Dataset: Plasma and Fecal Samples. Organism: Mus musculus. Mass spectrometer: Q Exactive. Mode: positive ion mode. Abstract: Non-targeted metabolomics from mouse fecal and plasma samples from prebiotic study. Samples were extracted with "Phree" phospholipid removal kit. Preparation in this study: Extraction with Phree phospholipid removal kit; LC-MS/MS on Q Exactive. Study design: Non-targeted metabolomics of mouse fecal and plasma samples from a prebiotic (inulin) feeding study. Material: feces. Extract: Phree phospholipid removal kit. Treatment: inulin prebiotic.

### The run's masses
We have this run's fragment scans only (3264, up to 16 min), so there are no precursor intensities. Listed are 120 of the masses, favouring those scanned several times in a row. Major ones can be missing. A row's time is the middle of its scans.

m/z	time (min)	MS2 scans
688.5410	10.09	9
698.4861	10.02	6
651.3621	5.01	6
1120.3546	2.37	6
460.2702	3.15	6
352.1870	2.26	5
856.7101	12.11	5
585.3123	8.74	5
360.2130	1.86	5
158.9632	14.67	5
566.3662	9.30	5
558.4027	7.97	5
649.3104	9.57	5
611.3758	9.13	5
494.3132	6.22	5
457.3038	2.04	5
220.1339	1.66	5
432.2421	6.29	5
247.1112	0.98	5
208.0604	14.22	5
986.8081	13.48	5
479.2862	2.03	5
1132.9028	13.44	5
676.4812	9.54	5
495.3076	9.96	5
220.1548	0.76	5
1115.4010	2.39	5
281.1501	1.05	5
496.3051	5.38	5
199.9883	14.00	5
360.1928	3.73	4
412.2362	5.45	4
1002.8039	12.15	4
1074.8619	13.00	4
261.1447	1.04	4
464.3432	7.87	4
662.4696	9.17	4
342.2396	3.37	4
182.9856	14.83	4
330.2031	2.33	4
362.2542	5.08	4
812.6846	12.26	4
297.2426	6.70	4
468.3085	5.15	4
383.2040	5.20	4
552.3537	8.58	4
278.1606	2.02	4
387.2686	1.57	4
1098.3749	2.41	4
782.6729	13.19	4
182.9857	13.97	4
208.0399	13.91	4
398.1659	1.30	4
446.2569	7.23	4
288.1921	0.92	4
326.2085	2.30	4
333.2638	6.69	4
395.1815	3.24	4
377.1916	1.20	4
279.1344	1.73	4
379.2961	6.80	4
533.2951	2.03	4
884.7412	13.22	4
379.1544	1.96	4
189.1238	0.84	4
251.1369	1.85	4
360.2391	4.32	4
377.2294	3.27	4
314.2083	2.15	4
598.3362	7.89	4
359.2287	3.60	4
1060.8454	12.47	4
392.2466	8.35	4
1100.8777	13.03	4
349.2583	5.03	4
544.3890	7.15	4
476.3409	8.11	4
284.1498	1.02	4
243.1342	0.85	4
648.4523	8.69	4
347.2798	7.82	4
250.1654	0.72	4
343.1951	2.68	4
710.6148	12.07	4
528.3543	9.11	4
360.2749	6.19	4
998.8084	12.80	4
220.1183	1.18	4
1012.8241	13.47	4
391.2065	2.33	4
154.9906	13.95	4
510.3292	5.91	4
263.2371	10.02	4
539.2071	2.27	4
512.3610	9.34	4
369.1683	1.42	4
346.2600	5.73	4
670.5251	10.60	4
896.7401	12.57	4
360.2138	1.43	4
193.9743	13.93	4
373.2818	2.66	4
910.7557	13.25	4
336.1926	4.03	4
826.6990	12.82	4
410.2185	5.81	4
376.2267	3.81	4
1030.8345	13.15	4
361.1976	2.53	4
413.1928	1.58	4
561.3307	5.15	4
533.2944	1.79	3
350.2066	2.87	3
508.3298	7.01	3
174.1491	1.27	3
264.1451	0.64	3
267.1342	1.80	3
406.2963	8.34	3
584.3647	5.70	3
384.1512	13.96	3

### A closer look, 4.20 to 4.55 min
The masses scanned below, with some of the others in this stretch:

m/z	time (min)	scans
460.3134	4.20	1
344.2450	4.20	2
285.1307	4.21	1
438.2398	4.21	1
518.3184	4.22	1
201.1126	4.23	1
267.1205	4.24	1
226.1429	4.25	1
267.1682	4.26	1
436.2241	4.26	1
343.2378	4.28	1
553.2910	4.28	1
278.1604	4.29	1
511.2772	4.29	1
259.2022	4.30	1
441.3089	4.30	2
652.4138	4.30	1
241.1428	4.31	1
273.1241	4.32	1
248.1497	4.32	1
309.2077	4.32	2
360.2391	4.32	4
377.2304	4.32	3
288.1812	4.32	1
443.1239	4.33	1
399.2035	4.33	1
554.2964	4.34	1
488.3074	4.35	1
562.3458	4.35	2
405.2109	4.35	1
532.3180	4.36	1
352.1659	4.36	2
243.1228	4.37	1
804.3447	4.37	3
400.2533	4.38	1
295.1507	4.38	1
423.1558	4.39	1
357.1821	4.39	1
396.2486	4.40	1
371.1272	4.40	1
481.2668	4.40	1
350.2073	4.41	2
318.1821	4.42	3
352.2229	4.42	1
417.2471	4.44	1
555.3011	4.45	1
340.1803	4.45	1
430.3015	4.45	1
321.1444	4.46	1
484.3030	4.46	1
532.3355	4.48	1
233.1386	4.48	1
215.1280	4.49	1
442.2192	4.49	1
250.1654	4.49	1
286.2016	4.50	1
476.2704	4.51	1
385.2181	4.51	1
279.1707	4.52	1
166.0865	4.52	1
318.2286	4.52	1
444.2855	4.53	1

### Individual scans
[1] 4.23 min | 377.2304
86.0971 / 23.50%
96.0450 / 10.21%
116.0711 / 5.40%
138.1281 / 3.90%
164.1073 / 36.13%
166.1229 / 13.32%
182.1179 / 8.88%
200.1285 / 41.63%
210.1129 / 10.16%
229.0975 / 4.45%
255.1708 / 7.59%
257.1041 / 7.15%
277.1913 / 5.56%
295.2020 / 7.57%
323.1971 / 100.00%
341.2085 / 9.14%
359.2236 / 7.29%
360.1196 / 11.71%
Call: Ion C17H33N2O7+, likely [M+H]+ of C17H32N2O7; structure open.
Fragment ions:
m/z 86.0971 C5H12N+
m/z 96.0450 C5H6NO+
m/z 116.0711 C5H10NO2+
m/z 164.1073 C10H14NO+
m/z 166.1229 C10H16NO+
m/z 182.1179 C10H16NO2+
m/z 200.1285 C10H18NO3+
m/z 255.1708 C13H23N2O3+
m/z 277.1913 C16H25N2O2+
m/z 295.2020 C16H27N2O3+
m/z 323.1971 C17H27N2O4+
m/z 341.2085 C17H29N2O5+

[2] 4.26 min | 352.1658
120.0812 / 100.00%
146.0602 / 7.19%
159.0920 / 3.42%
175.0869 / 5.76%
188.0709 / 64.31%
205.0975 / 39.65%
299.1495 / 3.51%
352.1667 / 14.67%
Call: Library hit: H-phe-trp-oh; C20H21N3O3; [M+H]+; NC(Cc1ccccc1)C(=O)NC(Cc1c[nH]c2ccccc12)C(=O)O. Class: Organic acids and derivatives > Carboxylic acids and derivatives.
Fragment ions:
m/z 120.0812 C8H10N+ phenylalanine immonium
m/z 146.0602 C9H8NO+
m/z 159.0920 C10H11N2+ tryptophan immonium
m/z 175.0869 C10H11N2O+
m/z 188.0709 C11H10NO2+
m/z 205.0975 C11H13N2O2+
m/z 352.1667 precursor

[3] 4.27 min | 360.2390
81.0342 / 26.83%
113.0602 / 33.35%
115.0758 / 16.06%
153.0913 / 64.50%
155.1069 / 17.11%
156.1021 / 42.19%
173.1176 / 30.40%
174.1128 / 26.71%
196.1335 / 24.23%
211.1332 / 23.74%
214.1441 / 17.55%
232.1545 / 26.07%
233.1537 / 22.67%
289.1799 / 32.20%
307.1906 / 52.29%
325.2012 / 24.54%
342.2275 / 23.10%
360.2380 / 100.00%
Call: Ion formula probably C18H34NO6+.
Fragment ions:
m/z 81.0342 C5H5O+
m/z 113.0602 C6H9O2+
m/z 115.0758 C6H11O2+
m/z 153.0913 C9H13O2+
m/z 155.1069 C9H15O2+
m/z 156.1021 C8H14NO2+
m/z 173.1176 C9H17O3+
m/z 174.1128 C8H16NO3+
m/z 196.1335 C11H18NO2+
m/z 211.1332 C12H19O3+
m/z 214.1441 C11H20NO3+
m/z 232.1545 C11H22NO4+
m/z 233.1537 C15H21O2+
m/z 289.1799 C18H25O3+
m/z 307.1906 C18H27O4+
m/z 325.2012 C18H29O5+
m/z 342.2275 C18H32NO5+
m/z 360.2380 precursor

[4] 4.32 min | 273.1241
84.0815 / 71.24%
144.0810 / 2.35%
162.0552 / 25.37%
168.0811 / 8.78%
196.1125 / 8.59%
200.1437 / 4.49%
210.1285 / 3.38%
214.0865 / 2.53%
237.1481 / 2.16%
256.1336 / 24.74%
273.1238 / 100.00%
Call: Ion C15H17N2O3+, likely [M+H]+ of C15H16N2O3; structure open. A better scan would help confirm this.
Fragment ions:
m/z 84.0815 C5H10N+
m/z 162.0552 C9H8NO2+
m/z 168.0811 C12H10N+
m/z 196.1125 C14H14N+
m/z 273.1238 precursor
Ranked candidates for C15H16N2O3 [M+H]+:
N-(2-oxochromen-6-yl)piperidine-2-carboxamide, O=C(Nc1ccc2oc(=O)ccc2c1)C1CCCCN1: 0.11
1-amino-N-(2-oxochromen-6-yl)cyclopentane-1-carboxamide, NC1(C(=O)Nc2ccc3oc(=O)ccc3c2)CCCC1: 0.03
not listed: 0.86

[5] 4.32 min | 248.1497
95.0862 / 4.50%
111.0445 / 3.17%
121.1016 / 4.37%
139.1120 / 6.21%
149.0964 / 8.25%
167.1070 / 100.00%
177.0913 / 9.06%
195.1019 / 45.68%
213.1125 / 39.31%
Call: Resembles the [M+NH4]+ spectrum of 4-Oxododecanedioic acid (O=C(O)CCCCCCCC(=O)CCC(=O)O, m/z 262.1649); the precursor differs by -CH2. Ion C11H22NO5+, neutral C11H18O5. Treat the relationship as a lead only.
Fragment ions:
m/z 95.0862 C7H11+
m/z 111.0445 C6H7O2+
m/z 121.1016 C9H13+
m/z 139.1120 C9H15O+
m/z 149.0964 C10H13O+
m/z 167.1070 C10H15O2+
m/z 177.0913 C11H13O2+
m/z 195.1019 C11H15O3+
m/z 213.1125 C11H17O4+

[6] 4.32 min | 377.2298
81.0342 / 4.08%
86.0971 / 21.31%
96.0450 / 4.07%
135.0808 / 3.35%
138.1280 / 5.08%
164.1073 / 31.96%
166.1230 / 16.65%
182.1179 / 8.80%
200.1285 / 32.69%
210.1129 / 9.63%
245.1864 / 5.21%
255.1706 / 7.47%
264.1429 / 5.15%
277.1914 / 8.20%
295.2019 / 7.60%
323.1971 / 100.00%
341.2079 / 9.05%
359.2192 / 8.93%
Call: Ion C17H33N2O7+, likely [M+H]+ of C17H32N2O7; structure open.
Fragment ions:
m/z 81.0342 C5H5O+
m/z 86.0971 C5H12N+
m/z 96.0450 C5H6NO+
m/z 138.1280 C9H16N+
m/z 164.1073 C10H14NO+
m/z 166.1230 C10H16NO+
m/z 182.1179 C10H16NO2+
m/z 200.1285 C10H18NO3+
m/z 245.1864 C12H25N2O3+
m/z 255.1706 C13H23N2O3+
m/z 277.1914 C16H25N2O2+
m/z 295.2019 C16H27N2O3+
m/z 323.1971 C17H27N2O4+
m/z 341.2079 C17H29N2O5+
m/z 359.2192 C17H31N2O6+

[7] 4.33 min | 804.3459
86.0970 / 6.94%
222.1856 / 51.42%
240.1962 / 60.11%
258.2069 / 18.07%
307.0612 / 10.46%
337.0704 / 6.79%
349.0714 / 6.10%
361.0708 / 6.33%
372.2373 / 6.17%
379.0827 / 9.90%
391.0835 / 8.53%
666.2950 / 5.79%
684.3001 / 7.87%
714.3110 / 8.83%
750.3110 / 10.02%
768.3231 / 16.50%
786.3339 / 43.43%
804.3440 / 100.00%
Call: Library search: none. No formula scored well. Mass differences fit H2O to 786.3339, 2 H2O to 768.3231. Low-mass fragments fit 86.0970 C5H12N+.

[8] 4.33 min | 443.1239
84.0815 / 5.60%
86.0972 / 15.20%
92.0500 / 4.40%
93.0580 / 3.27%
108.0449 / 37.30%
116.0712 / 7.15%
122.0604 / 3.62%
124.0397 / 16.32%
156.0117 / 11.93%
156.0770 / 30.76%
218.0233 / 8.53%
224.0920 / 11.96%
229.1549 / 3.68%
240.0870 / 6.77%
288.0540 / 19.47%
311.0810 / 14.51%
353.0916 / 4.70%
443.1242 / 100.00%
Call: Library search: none. Candidate ion formulas, none certain: C17H23N4O8S+ 0.22. Mass differences fit C5H8O4 to 311.0810. Low-mass fragments fit 156.0770 C6H10N3O2+, 116.0712 C5H10NO2+, 108.0449 C6H6NO+, 92.0500 C6H6N+, 86.0972 C5H12N+, 84.0815 C5H10N+.

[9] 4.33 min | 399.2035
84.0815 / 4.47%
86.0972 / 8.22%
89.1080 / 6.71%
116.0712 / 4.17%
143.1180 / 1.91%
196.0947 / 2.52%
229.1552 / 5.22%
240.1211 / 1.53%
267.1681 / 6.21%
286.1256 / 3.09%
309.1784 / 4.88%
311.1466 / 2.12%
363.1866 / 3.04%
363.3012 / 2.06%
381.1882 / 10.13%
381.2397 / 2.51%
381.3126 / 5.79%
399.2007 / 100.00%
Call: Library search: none. No formula scored well. Low-mass fragments fit 116.0712 C5H10NO2+, 89.1080 C4H13N2+, 86.0972 C5H12N+, 84.0815 C5H10N+.

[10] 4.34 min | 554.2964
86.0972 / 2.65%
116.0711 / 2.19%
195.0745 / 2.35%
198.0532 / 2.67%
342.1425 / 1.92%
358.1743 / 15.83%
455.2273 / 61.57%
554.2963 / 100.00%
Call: Ion formula probably C28H44NO10+. This ion alone may not settle the call.
Fragment ions:
m/z 86.0972 C5H12N+
m/z 455.2273 C23H35O9+
m/z 554.2963 precursor

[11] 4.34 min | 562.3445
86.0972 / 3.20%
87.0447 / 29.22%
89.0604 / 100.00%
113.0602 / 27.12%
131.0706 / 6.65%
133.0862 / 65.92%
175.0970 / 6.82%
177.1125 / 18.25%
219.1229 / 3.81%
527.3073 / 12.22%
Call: Ion formula probably C24H52NO13+.
Fragment ions:
m/z 87.0447 C4H7O2+
m/z 89.0604 C4H9O2+
m/z 113.0602 C6H9O2+
m/z 131.0706 C6H11O3+
m/z 133.0862 C6H13O3+
m/z 175.0970 C8H15O4+
m/z 177.1125 C8H17O4+
m/z 527.3073 C24H47O12+
Ranked candidates for C24H48O13 [M+NH4]+:
O=CCOCCOCCOCCOCCOCCOCCOCCOCCOCCOCCOCCO: 0.26
COC(=O)CCOCCOCCOCCOCCOCCOCCOCCOCCOCCOCCO: 0.04
not listed: 0.70

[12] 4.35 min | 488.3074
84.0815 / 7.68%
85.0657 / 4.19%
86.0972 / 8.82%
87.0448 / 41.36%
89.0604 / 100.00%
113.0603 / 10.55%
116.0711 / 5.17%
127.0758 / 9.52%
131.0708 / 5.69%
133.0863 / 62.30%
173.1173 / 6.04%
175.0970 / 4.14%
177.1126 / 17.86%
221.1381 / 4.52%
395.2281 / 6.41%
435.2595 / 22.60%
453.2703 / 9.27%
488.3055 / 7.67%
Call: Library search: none. Candidate ion formulas, none certain: C21H46NO11+ 0.74. If C21H46NO11+: peaks explained: 453.2703 C21H41O10+, 435.2595 C21H39O9+, 395.2281 C18H35O9+, 221.1381 C10H21O5+, 177.1126 C8H17O4+, 175.0970 C8H15O4+, 173.1173 C9H17O3+, 133.0863 C6H13O3+, 131.0708 C6H11O3+, 127.0758 C7H11O2+, 113.0603 C6H9O2+, 89.0604 C4H9O2+, 87.0448 C4H7O2+, 85.0657 C5H9O+.

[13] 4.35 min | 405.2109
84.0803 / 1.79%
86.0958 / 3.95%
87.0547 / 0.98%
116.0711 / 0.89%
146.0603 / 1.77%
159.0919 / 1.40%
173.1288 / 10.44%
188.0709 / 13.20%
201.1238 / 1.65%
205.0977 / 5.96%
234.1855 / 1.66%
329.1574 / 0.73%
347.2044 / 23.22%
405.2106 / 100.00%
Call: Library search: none. No formula scored well. Low-mass fragments fit 159.0919 C10H11N2+, 86.0958 C5H12N+, 84.0803 C5H10N+.

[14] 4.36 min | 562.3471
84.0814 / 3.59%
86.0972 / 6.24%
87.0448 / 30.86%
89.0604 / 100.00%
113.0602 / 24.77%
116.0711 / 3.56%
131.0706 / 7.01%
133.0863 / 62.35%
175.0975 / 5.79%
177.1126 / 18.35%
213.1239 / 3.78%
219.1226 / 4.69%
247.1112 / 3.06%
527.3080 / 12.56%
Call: Ion formula probably C24H52NO13+.
Fragment ions:
m/z 87.0448 C4H7O2+
m/z 89.0604 C4H9O2+
m/z 113.0602 C6H9O2+
m/z 131.0706 C6H11O3+
m/z 133.0863 C6H13O3+
m/z 175.0975 C8H15O4+
m/z 177.1126 C8H17O4+
m/z 219.1226 C10H19O5+
m/z 527.3080 C24H47O12+
Ranked candidates for C24H48O13 [M+NH4]+:
O=CCOCCOCCOCCOCCOCCOCCOCCOCCOCCOCCOCCO: 0.26
COC(=O)CCOCCOCCOCCOCCOCCOCCOCCOCCOCCOCCO: 0.04
not listed: 0.70

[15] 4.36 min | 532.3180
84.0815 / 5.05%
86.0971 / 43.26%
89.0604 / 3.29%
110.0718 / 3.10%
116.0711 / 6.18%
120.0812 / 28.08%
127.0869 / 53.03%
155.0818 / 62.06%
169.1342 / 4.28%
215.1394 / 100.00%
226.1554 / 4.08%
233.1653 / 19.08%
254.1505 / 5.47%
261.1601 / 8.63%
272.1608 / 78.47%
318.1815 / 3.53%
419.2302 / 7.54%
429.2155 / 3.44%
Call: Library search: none. Candidate ion formulas, none certain: C32H42N3O4+ 0.20. Low-mass fragments fit 120.0812 C8H10N+, 116.0711 C5H10NO2+, 86.0971 C5H12N+, 84.0815 C5H10N+.

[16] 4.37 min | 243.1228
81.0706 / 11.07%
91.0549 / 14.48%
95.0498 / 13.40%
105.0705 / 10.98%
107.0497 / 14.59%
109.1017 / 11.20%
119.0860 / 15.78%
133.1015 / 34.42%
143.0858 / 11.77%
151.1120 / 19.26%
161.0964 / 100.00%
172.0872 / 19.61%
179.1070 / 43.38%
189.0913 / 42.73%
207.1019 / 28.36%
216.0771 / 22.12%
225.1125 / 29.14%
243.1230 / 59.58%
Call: Composition C12H19O5+; not identified further.
Fragment ions:
m/z 81.0706 C6H9+
m/z 91.0549 C7H7+
m/z 95.0498 C6H7O+
m/z 105.0705 C8H9+
m/z 107.0497 C7H7O+
m/z 109.1017 C8H13+
m/z 119.0860 C9H11+
m/z 133.1015 C10H13+
m/z 143.0858 C11H11+
m/z 151.1120 C10H15O+
m/z 161.0964 C11H13O+
m/z 179.1070 C11H15O2+
m/z 189.0913 C12H13O2+
m/z 207.1019 C12H15O3+
m/z 225.1125 C12H17O4+
m/z 243.1230 precursor

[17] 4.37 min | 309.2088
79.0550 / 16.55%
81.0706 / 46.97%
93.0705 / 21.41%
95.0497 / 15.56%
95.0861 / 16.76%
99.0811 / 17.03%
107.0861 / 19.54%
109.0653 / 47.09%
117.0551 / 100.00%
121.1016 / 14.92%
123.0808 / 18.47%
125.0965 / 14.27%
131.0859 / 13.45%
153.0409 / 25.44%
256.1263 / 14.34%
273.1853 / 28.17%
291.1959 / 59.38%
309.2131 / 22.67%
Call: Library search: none. No formula scored well. Low-mass fragments fit 131.0859 C10H11+, 121.1016 C9H13+, 109.0653 C7H9O+, 107.0861 C8H11+, 99.0811 C6H11O+, 95.0861 C7H11+, 95.0497 C6H7O+, 93.0705 C7H9+, 81.0706 C6H9+, 79.0550 C6H7+.

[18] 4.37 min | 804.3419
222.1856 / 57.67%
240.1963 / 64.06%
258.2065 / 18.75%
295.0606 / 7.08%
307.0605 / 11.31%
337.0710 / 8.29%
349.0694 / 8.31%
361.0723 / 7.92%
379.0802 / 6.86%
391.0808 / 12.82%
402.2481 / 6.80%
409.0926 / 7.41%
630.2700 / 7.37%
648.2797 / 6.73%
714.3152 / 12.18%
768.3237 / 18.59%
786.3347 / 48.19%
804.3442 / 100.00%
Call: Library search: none. No formula scored well. Mass differences fit H2O to 786.3347, 2 H2O to 768.3237.

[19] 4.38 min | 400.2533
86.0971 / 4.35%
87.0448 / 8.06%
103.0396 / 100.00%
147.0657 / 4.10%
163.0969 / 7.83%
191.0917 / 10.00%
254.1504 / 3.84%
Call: Ion C17H38NO9+, likely [M+NH4]+ of C17H34O9; structure open.
Fragment ions:
m/z 87.0448 C4H7O2+
m/z 103.0396 C4H7O3+
m/z 147.0657 C6H11O4+
m/z 163.0969 C7H15O4+
m/z 191.0917 C8H15O5+

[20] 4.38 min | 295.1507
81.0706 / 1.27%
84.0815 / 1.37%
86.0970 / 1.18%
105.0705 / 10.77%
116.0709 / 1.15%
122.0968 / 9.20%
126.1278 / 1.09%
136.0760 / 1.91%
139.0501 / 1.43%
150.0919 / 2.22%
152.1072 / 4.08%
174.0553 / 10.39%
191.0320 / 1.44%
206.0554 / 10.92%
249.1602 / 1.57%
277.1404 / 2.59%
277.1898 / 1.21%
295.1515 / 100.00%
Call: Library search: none. No formula scored well. Mass differences fit H2O to 277.1404. Low-mass fragments fit 116.0709 C5H10NO2+, 105.0705 C8H9+, 86.0970 C5H12N+, 84.0815 C5H10N+, 81.0706 C6H9+.

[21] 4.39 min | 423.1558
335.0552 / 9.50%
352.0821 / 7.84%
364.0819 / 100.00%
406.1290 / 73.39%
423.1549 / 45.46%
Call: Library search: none. Candidate ion formulas, none certain: C23H23N2O6+ 0.82; C15H27N4O8S+ 0.14. If C23H23N2O6+: assigned product ions: 406.1290 C23H20NO6+, 364.0819 C20H14NO6+, 352.0821 C19H14NO6+, 335.0552 C19H11O6+. Mass differences fit NH3 to 406.1290, C3H9N to 364.0819.

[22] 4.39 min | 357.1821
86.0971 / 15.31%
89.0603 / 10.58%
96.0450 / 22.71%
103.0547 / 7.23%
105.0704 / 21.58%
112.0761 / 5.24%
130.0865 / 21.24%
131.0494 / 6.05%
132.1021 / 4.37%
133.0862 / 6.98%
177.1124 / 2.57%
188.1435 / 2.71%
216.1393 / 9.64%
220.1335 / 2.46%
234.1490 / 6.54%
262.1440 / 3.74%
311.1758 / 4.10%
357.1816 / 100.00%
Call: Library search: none. Candidate ion formulas, none certain: C20H25N2O4+ 0.87. If right, neutral C20H24N2O4, [M+H]+. If C20H25N2O4+: peaks explained: 311.1758 C19H23N2O2+, 262.1440 C15H20NO3+, 234.1490 C14H20NO2+, 220.1335 C13H18NO2+, 216.1393 C14H18NO+, 188.1435 C13H18N+, 132.1021 C6H14NO2+, 131.0494 C9H7O+, 130.0865 C6H12NO2+, 112.0761 C6H10NO+, 105.0704 C8H9+, 103.0547 C8H7+, 96.0450 C5H6NO+, 86.0971 C5H12N+. Mass differences fit CH2O2 to 311.1758.

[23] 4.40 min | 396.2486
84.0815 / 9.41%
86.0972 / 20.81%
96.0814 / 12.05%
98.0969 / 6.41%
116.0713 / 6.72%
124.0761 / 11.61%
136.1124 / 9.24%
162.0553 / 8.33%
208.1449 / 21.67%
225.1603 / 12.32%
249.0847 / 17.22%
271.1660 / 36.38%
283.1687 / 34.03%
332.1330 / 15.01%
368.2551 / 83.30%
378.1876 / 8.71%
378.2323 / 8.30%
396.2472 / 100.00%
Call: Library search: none. Candidate ion formulas, none certain: C20H34N3O5+ 0.11. Mass differences fit CO to 368.2551. Low-mass fragments fit 136.1124 C9H14N+, 116.0713 C5H10NO2+, 98.0969 C6H12N+, 96.0814 C6H10N+, 86.0972 C5H12N+, 84.0815 C5H10N+.

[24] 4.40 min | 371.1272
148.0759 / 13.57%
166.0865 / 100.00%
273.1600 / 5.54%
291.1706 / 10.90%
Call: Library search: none. Candidate ion formulas, none certain: C16H23N2O6S+ 0.50. Mass differences fit SO3 to 291.1706.

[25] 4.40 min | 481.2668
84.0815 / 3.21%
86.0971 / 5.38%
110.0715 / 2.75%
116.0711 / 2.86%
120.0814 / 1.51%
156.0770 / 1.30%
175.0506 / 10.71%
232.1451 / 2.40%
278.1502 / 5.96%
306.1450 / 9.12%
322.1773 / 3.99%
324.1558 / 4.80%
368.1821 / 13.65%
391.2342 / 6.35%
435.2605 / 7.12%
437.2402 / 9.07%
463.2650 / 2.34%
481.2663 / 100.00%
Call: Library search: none. Candidate ion formulas, none certain: C23H37N4O7+ 0.20. Mass differences fit CH2O2 to 435.2605. Low-mass fragments fit 156.0770 C6H10N3O2+, 120.0814 C8H10N+, 116.0711 C5H10NO2+, 86.0971 C5H12N+, 84.0815 C5H10N+.

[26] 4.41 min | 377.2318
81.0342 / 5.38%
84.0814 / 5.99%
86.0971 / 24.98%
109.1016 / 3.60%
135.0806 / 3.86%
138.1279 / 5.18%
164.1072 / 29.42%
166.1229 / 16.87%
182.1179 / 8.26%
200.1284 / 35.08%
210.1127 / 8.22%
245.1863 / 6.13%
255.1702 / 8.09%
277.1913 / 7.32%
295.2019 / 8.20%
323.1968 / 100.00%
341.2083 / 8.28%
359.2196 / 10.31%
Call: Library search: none. No formula scored well. Low-mass fragments fit 138.1279 C9H16N+, 86.0971 C5H12N+, 84.0814 C5H10N+, 81.0342 C5H5O+.

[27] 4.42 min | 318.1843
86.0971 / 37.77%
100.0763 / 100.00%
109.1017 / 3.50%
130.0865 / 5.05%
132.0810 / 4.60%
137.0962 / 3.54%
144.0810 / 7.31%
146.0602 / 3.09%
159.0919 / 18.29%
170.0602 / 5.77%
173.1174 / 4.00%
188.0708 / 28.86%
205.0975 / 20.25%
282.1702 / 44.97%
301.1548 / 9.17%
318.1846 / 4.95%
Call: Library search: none. No formula scored well. Low-mass fragments fit 144.0810 C10H10N+, 100.0763 C5H10NO+, 86.0971 C5H12N+.

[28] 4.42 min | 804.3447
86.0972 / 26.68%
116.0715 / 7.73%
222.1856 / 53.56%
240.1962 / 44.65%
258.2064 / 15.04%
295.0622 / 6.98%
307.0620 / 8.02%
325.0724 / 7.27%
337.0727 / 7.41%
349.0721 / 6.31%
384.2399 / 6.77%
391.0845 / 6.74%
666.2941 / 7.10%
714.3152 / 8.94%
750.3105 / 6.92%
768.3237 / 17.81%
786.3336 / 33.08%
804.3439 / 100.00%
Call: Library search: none. No formula scored well. Mass differences fit H2O to 786.3336, 2 H2O to 768.3237. Low-mass fragments fit 116.0715 C5H10NO2+, 86.0972 C5H12N+.

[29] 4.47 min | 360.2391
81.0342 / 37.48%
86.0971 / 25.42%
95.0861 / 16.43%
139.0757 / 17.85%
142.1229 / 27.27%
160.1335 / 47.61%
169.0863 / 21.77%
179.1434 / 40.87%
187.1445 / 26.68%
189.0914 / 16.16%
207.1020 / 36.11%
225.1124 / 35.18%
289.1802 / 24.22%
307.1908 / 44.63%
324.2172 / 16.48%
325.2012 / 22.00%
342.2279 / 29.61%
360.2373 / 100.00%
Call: Ion formula probably C18H34NO6+. A better scan would help confirm this.
Fragment ions:
m/z 81.0342 C5H5O+
m/z 86.0971 C5H12N+
m/z 95.0861 C7H11+
m/z 139.0757 C8H11O2+
m/z 142.1229 C8H16NO+
m/z 160.1335 C8H18NO2+
m/z 169.0863 C9H13O3+
m/z 179.1434 C12H19O+
m/z 189.0914 C12H13O2+
m/z 289.1802 C18H25O3+
m/z 307.1908 C18H27O4+
m/z 324.2172 C18H30NO4+
m/z 325.2012 C18H29O5+
m/z 342.2279 C18H32NO5+
m/z 360.2373 precursor

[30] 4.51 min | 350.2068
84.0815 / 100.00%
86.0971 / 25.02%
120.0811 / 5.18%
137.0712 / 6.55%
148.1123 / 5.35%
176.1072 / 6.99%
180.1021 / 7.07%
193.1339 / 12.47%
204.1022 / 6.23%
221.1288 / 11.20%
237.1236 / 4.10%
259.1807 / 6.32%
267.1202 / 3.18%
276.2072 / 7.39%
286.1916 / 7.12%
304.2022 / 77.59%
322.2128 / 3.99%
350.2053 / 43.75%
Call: Ion formula probably C18H28N3O4+.
Fragment ions:
m/z 84.0815 C5H10N+
m/z 86.0971 C5H12N+
m/z 120.0811 C8H10N+
m/z 137.0712 C7H9N2O+
m/z 148.1123 C10H14N+
m/z 176.1072 C11H14NO+
m/z 180.1021 C10H14NO2+
m/z 193.1339 C11H17N2O+
m/z 204.1022 C12H14NO2+
m/z 221.1288 C12H17N2O2+
m/z 237.1236 C12H17N2O3+
m/z 259.1807 C16H23N2O+
m/z 276.2072 C16H26N3O+
m/z 286.1916 C17H24N3O+
m/z 304.2022 C17H26N3O2+
m/z 350.2053 precursor

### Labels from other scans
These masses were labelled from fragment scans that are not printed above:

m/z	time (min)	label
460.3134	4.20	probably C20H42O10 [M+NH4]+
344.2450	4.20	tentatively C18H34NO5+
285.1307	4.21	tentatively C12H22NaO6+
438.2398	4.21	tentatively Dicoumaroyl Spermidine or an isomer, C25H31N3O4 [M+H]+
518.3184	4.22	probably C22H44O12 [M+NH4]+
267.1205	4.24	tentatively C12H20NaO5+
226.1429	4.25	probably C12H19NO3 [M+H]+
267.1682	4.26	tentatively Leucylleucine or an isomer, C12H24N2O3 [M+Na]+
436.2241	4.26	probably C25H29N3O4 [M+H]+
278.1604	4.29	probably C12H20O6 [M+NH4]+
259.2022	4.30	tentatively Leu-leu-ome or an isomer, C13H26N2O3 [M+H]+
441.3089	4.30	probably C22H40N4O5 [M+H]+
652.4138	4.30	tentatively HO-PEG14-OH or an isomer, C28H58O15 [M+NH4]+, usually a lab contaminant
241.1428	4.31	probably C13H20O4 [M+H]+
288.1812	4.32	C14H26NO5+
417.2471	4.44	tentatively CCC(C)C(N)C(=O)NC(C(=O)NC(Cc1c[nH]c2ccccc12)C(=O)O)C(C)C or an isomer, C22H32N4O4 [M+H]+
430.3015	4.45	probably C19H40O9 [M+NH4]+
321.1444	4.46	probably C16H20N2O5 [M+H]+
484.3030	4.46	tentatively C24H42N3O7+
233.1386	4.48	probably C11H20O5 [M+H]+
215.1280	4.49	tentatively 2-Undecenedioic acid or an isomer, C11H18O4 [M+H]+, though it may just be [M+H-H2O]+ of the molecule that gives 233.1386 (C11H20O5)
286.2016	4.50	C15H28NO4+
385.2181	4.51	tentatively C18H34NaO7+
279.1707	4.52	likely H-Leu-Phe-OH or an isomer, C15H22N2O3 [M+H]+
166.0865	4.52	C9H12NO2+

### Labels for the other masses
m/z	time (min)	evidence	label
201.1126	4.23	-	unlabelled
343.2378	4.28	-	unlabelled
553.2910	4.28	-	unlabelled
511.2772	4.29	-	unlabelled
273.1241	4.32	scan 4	probably C15H16N2O3 [M+H]+
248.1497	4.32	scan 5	probably C11H18O5 [M+NH4]+
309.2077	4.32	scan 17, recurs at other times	unlabelled (perhaps background, or a peak's tail)
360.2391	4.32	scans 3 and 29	tentatively C18H34NO6+
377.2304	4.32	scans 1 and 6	probably C17H32N2O7 [M+H]+
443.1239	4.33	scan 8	unlabelled
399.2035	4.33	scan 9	unlabelled
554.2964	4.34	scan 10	tentatively C28H44NO10+
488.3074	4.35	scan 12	unlabelled
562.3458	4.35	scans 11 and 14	tentatively C24H52NO13+
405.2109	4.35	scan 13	unlabelled
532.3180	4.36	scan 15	unlabelled
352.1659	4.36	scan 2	putatively H-phe-trp-oh, C20H21N3O3 [M+H]+
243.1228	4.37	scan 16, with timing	probably [M+H-H2O]+ of the molecule that gives 278.1604 (C12H20O6)
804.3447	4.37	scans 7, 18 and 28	unlabelled
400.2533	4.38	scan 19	probably C17H34O9 [M+NH4]+
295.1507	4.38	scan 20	unlabelled
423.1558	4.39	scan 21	unlabelled
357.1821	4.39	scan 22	unlabelled
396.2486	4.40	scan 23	unlabelled
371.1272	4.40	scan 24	unlabelled
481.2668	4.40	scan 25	unlabelled
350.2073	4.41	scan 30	tentatively C18H28N3O4+
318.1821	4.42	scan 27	unlabelled
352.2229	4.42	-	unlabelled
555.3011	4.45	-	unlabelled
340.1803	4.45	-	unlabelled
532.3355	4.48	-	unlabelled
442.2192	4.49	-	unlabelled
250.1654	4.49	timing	probably [M+NH4]+ of the molecule that gives 233.1386 (C11H20O5)
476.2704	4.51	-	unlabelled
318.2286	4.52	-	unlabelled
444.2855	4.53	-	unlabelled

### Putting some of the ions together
- At 4.29 min, 2 masses probably come from one molecule, C12H20O6: 278.1604 [M+NH4]+ and 243.1228 [M+H-H2O]+.
- At 4.48 min, 2 masses probably come from one molecule, C11H20O5: 233.1386 [M+H]+ and 250.1654 [M+NH4]+.